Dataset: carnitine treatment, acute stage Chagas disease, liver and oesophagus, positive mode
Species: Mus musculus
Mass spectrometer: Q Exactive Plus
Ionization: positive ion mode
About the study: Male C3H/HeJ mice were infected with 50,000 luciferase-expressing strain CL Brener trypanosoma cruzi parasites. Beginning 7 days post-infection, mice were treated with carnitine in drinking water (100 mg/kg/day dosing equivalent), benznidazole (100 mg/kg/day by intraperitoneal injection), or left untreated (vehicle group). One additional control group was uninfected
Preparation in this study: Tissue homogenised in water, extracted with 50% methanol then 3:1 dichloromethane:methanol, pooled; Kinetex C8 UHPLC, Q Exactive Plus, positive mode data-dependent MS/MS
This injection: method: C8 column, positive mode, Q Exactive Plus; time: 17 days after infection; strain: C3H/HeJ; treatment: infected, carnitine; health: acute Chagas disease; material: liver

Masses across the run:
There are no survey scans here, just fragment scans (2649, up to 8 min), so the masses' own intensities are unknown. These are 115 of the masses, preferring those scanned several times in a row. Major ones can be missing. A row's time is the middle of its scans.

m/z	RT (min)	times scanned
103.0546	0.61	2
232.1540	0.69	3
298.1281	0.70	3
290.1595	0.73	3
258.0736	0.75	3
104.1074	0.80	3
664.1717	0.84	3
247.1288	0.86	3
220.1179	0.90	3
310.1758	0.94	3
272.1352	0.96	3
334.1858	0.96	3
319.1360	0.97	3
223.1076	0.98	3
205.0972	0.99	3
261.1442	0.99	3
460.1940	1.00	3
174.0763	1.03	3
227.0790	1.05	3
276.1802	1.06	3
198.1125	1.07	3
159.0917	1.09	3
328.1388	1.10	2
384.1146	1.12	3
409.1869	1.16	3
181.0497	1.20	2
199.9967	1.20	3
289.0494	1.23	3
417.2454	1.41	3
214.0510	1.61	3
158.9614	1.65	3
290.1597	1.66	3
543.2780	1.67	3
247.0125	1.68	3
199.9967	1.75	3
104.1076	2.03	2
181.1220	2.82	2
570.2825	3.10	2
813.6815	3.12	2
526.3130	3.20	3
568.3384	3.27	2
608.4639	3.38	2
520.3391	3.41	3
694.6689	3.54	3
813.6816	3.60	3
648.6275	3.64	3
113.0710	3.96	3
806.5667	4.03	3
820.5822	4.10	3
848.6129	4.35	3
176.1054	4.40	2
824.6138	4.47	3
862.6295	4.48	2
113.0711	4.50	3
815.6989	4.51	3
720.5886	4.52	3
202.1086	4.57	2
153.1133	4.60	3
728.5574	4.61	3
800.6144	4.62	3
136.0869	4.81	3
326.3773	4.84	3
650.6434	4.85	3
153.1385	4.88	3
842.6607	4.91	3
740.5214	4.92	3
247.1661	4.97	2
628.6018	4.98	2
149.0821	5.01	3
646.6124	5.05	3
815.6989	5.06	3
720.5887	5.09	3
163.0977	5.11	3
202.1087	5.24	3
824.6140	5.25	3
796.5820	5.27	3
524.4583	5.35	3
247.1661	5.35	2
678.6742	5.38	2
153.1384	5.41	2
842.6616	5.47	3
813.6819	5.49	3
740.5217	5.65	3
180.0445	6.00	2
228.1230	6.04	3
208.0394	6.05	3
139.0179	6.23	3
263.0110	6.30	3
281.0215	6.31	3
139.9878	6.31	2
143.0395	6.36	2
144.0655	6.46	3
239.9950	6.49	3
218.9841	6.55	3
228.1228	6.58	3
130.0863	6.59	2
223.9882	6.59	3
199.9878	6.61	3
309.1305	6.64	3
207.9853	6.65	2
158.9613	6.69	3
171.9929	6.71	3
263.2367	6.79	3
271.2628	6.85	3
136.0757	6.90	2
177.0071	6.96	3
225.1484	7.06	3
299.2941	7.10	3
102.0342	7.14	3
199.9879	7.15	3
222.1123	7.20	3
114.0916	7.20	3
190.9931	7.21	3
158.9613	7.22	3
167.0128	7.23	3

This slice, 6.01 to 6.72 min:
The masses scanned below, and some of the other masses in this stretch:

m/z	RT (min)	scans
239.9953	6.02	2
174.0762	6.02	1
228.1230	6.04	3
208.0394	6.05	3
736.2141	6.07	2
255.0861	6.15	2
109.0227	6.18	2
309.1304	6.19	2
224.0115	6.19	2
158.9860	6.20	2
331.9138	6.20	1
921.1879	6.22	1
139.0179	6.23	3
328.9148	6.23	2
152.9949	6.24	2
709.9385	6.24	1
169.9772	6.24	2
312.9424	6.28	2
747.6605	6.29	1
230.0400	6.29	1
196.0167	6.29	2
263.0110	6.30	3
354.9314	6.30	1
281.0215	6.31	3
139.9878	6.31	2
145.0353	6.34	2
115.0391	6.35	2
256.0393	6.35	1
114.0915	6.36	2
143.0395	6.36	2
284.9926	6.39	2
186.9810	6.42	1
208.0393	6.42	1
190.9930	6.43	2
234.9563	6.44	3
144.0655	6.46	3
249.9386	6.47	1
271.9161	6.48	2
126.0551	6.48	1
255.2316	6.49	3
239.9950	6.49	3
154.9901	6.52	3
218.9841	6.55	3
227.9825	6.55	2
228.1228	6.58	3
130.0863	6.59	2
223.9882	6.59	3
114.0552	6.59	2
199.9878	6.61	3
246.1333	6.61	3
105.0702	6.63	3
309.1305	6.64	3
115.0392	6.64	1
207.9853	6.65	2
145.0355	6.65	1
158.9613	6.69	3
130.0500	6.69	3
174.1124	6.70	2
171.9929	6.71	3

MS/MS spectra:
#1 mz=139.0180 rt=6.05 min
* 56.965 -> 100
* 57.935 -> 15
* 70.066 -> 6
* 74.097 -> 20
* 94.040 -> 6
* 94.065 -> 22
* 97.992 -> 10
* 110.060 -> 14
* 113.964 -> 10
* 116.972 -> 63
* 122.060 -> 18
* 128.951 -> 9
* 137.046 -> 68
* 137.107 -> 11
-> Reads as inorganic or metal-containing ion. This scan alone may not settle the call. (p = 0.78)

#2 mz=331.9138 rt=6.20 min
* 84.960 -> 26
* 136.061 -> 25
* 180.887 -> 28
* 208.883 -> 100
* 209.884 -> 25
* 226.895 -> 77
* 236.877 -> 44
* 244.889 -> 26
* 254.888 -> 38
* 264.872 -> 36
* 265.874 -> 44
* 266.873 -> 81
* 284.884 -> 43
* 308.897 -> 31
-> Reads as inorganic or metal-containing ion. (p = 0.80)

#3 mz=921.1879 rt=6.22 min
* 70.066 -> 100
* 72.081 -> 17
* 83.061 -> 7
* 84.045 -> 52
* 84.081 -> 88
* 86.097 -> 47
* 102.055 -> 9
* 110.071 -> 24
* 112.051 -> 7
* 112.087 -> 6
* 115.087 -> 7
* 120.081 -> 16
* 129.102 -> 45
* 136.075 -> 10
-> By mass alone: 120.081 C8H10N+, 115.087 C5H11N2O+, 102.055 C4H8NO2+, 86.097 C5H12N+, 84.081 C5H10N+, 84.045 C4H6NO+, 83.061 C4H7N2+, 72.081 C4H10N+, 70.066 C4H8N+. Formula: undetermined. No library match.

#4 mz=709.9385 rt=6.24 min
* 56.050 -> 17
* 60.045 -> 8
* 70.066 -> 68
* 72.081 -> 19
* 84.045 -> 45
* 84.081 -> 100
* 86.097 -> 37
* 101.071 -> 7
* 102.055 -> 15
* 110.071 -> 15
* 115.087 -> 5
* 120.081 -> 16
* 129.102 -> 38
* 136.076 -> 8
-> By mass alone: 120.081 C8H10N+, 115.087 C5H11N2O+, 102.055 C4H8NO2+, 101.071 C4H9N2O+, 86.097 C5H12N+, 84.081 C5H10N+, 84.045 C4H6NO+, 72.081 C4H10N+, 70.066 C4H8N+, 60.045 C2H6NO+, 56.050 C3H6N+. Formula: undetermined. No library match.

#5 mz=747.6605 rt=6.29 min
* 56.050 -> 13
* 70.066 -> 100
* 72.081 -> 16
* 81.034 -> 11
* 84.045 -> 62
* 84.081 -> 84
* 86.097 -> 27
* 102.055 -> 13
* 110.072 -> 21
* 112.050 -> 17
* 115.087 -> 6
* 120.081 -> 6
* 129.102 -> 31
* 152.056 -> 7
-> By mass alone: 120.081 C8H10N+, 115.087 C5H11N2O+, 112.050 C4H6N3O+, 102.055 C4H8NO2+, 86.097 C5H12N+, 84.081 C5H10N+, 84.045 C4H6NO+, 81.034 C5H5O+, 72.081 C4H10N+, 70.066 C4H8N+, 56.050 C3H6N+. Formula: undetermined. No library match.

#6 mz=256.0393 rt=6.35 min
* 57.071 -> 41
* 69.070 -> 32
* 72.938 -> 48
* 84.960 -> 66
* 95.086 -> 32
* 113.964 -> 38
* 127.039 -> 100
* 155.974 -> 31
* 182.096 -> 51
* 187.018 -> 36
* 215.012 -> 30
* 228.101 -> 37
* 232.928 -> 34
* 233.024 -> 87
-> By mass alone: 69.070 C5H9+. Formula: undetermined. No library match.

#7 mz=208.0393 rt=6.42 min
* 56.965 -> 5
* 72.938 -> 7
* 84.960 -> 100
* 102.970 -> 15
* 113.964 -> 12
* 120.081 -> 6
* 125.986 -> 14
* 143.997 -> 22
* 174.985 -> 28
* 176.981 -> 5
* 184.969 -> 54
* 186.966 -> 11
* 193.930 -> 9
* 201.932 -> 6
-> Reads as inorganic or metal-containing ion. (p = 0.80)

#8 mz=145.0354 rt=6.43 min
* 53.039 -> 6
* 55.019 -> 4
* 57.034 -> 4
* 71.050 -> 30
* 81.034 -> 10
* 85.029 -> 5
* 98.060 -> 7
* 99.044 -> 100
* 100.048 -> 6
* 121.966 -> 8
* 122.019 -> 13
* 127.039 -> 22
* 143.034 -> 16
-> By mass alone: 99.044 C5H7O2+, 85.029 C4H5O2+. Formula: undetermined. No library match.

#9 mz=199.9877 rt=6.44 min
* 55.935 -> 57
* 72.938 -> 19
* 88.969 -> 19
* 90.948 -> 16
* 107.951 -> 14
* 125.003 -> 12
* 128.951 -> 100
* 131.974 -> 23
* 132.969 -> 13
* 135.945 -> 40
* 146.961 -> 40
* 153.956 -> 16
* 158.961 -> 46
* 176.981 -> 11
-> Reads as inorganic or metal-containing ion. (p = 0.80)

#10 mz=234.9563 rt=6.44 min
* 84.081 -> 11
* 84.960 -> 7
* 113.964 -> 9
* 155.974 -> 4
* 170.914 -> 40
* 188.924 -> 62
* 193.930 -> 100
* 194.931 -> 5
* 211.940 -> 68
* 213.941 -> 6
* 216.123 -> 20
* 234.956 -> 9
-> Reads as inorganic or metal-containing ion. (p = 0.80)

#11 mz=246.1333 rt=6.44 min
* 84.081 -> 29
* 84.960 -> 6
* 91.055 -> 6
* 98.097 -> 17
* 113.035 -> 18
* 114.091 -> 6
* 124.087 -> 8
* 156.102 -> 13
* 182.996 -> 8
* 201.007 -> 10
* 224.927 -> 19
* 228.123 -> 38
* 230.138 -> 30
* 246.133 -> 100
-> Ion formula probably C11H20NO5+. Another ion of the same compound would help confirm this. (p = 0.73).
Annotated peaks: 246.133: precursor | 228.123: C11H18NO4+ | 156.102: C8H14NO2+ | 114.091: C6H12NO+ | 98.097: C6H12N+ | 91.055: C7H7+ | 84.081: C5H10N+

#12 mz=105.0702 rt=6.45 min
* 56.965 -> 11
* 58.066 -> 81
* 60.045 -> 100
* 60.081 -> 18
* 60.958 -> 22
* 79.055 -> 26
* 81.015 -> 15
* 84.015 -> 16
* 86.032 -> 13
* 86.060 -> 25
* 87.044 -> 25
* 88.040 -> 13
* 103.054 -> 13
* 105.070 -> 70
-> Ion formula probably C8H9+. This spectrum alone may not be enough to confirm it. Much of the strong signal is not assigned to this ion.

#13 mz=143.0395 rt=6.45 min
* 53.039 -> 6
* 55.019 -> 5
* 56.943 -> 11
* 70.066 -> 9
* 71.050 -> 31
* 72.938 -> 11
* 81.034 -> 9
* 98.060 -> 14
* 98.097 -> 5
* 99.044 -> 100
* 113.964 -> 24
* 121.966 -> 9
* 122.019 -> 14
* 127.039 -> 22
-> Reads as inorganic or metal-containing ion. This scan alone may not settle the call. (p = 0.78)

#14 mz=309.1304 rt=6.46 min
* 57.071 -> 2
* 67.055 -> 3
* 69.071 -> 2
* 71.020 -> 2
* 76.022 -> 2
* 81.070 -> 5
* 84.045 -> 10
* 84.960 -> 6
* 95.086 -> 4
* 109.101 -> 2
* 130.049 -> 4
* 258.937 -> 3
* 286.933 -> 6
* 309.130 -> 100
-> Ion formula probably C12H17N6O4+. Another ion of the same compound would help confirm this. (p = 0.79).
Annotated peaks: 309.130: precursor | 130.049: C5H8NO3+ | 109.101: C8H13+ | 95.086: C7H11+ | 84.045: C4H6NO+ | 81.070: C6H9+ | 69.071: C5H9+ | 67.055: C5H7+ | 57.071: C4H9+

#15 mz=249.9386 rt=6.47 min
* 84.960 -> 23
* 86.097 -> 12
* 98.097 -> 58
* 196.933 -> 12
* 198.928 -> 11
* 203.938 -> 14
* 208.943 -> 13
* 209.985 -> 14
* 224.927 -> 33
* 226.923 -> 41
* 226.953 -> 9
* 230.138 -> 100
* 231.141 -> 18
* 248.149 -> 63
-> Reads as inorganic or metal-containing ion. (p = 0.80)

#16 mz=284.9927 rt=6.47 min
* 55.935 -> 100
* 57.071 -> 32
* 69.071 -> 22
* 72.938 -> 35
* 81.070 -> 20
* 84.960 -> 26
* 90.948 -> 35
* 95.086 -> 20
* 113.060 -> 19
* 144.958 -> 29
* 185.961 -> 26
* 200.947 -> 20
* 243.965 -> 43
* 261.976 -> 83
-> Reads as iron adduct ion (FeC9H11NO6+). (p = 0.79)

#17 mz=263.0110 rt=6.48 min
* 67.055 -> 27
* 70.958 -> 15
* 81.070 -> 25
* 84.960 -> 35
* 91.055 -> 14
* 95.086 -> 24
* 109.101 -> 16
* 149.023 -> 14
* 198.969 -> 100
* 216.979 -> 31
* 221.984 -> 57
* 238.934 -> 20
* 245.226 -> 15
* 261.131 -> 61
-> Reads as iron adduct ion (FeC10H11N2O3+). (p = 0.66)

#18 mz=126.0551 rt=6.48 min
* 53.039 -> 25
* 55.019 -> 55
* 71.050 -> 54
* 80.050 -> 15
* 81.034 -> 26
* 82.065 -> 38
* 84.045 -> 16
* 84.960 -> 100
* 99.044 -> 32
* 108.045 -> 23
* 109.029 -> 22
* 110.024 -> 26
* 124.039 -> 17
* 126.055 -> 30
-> Ion formula probably C6H8NO2+. (p = 0.72).
Annotated peaks: 126.055: precursor | 110.024: C5H4NO2+ | 109.029: C6H5O2+ | 108.045: C6H6NO+ | 99.044: C5H7O2+ | 84.045: C4H6NO+ | 82.065: C5H8N+ | 81.034: C5H5O+ | 80.050: C5H6N+ | 71.050: C4H7O+ | 55.019: C3H3O+ | 53.039: C4H5+

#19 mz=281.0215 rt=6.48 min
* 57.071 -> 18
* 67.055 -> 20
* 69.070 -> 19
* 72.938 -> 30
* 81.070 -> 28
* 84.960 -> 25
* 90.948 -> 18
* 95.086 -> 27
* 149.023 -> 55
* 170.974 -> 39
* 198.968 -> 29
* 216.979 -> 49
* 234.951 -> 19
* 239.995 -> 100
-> Reads as inorganic or metal-containing ion. This scan alone may not settle the call. (p = 0.78)

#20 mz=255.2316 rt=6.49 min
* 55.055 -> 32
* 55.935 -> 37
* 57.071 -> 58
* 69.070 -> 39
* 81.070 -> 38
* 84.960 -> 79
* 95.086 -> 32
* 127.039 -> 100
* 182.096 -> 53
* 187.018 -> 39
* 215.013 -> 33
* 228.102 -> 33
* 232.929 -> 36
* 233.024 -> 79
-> Ion formula probably C16H31O2+. Much of the strong signal is not assigned to this ion.

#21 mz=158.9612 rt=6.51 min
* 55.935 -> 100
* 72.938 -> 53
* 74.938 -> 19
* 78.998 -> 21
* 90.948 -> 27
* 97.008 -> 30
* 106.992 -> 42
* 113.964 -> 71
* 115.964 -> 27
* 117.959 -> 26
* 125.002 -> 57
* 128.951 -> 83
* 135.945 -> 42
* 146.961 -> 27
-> Reads as inorganic or metal-containing ion. (p = 0.80)

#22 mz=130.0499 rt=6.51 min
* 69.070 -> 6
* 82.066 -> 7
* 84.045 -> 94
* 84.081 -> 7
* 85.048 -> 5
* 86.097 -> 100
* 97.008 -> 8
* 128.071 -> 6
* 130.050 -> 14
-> Composition C5H8NO3+; not identified further.

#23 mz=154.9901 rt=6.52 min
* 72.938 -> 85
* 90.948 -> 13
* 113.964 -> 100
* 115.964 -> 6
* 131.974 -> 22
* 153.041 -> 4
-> Reads as inorganic or metal-containing ion. (p = 0.80)

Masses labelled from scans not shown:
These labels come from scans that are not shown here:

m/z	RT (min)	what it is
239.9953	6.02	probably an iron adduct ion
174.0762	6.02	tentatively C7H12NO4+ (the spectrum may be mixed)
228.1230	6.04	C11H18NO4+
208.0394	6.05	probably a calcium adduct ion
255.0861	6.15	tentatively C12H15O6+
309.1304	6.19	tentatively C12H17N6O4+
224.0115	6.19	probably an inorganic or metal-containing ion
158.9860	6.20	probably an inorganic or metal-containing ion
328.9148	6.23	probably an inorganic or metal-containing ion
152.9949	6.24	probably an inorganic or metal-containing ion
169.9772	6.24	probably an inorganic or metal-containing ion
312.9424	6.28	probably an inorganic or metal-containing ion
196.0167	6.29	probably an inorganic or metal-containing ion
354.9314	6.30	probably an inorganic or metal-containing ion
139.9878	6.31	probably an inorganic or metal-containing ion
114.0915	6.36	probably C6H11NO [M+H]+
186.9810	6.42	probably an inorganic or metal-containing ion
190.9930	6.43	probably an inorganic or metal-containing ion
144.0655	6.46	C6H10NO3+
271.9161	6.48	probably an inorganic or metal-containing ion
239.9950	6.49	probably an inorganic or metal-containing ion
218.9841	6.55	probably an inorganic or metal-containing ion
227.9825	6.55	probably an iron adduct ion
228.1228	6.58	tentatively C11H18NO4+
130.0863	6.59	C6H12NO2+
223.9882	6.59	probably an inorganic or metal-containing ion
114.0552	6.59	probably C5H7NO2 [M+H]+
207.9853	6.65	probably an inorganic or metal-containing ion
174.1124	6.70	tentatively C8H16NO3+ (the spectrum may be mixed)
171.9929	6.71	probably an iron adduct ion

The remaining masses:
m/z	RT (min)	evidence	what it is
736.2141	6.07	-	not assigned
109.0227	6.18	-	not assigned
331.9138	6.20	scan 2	probably an inorganic or metal-containing ion
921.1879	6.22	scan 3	not assigned
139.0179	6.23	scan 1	probably an inorganic or metal-containing ion
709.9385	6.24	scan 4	not assigned
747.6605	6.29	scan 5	not assigned
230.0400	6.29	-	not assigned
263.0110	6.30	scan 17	probably an iron adduct ion
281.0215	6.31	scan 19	probably an inorganic or metal-containing ion
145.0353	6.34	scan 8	not assigned
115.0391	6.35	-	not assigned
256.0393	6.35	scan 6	not assigned
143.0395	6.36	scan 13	probably an inorganic or metal-containing ion
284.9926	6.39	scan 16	probably an iron adduct ion
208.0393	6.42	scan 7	probably an inorganic or metal-containing ion
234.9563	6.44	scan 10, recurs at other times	probably an inorganic or metal-containing ion (perhaps background, or a peak's tail)
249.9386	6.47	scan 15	probably an inorganic or metal-containing ion
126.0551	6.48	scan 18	tentatively C6H8NO2+
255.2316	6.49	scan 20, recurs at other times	tentatively C16H31O2+ (the spectrum may be mixed) (perhaps background, or a peak's tail)
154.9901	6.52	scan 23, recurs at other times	probably an inorganic or metal-containing ion (perhaps background, or a peak's tail)
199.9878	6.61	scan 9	probably an inorganic or metal-containing ion
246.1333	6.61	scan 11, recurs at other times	tentatively C11H20NO5+ (perhaps background, or a peak's tail)
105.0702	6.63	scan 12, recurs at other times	tentatively C8H9+ (the spectrum may be mixed) (perhaps background, or a peak's tail)
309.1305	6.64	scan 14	tentatively C12H17N6O4+
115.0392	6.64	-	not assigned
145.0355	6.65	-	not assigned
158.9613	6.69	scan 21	probably an inorganic or metal-containing ion
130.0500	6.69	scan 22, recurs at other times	probably C5H8NO3+ (perhaps background, or a peak's tail)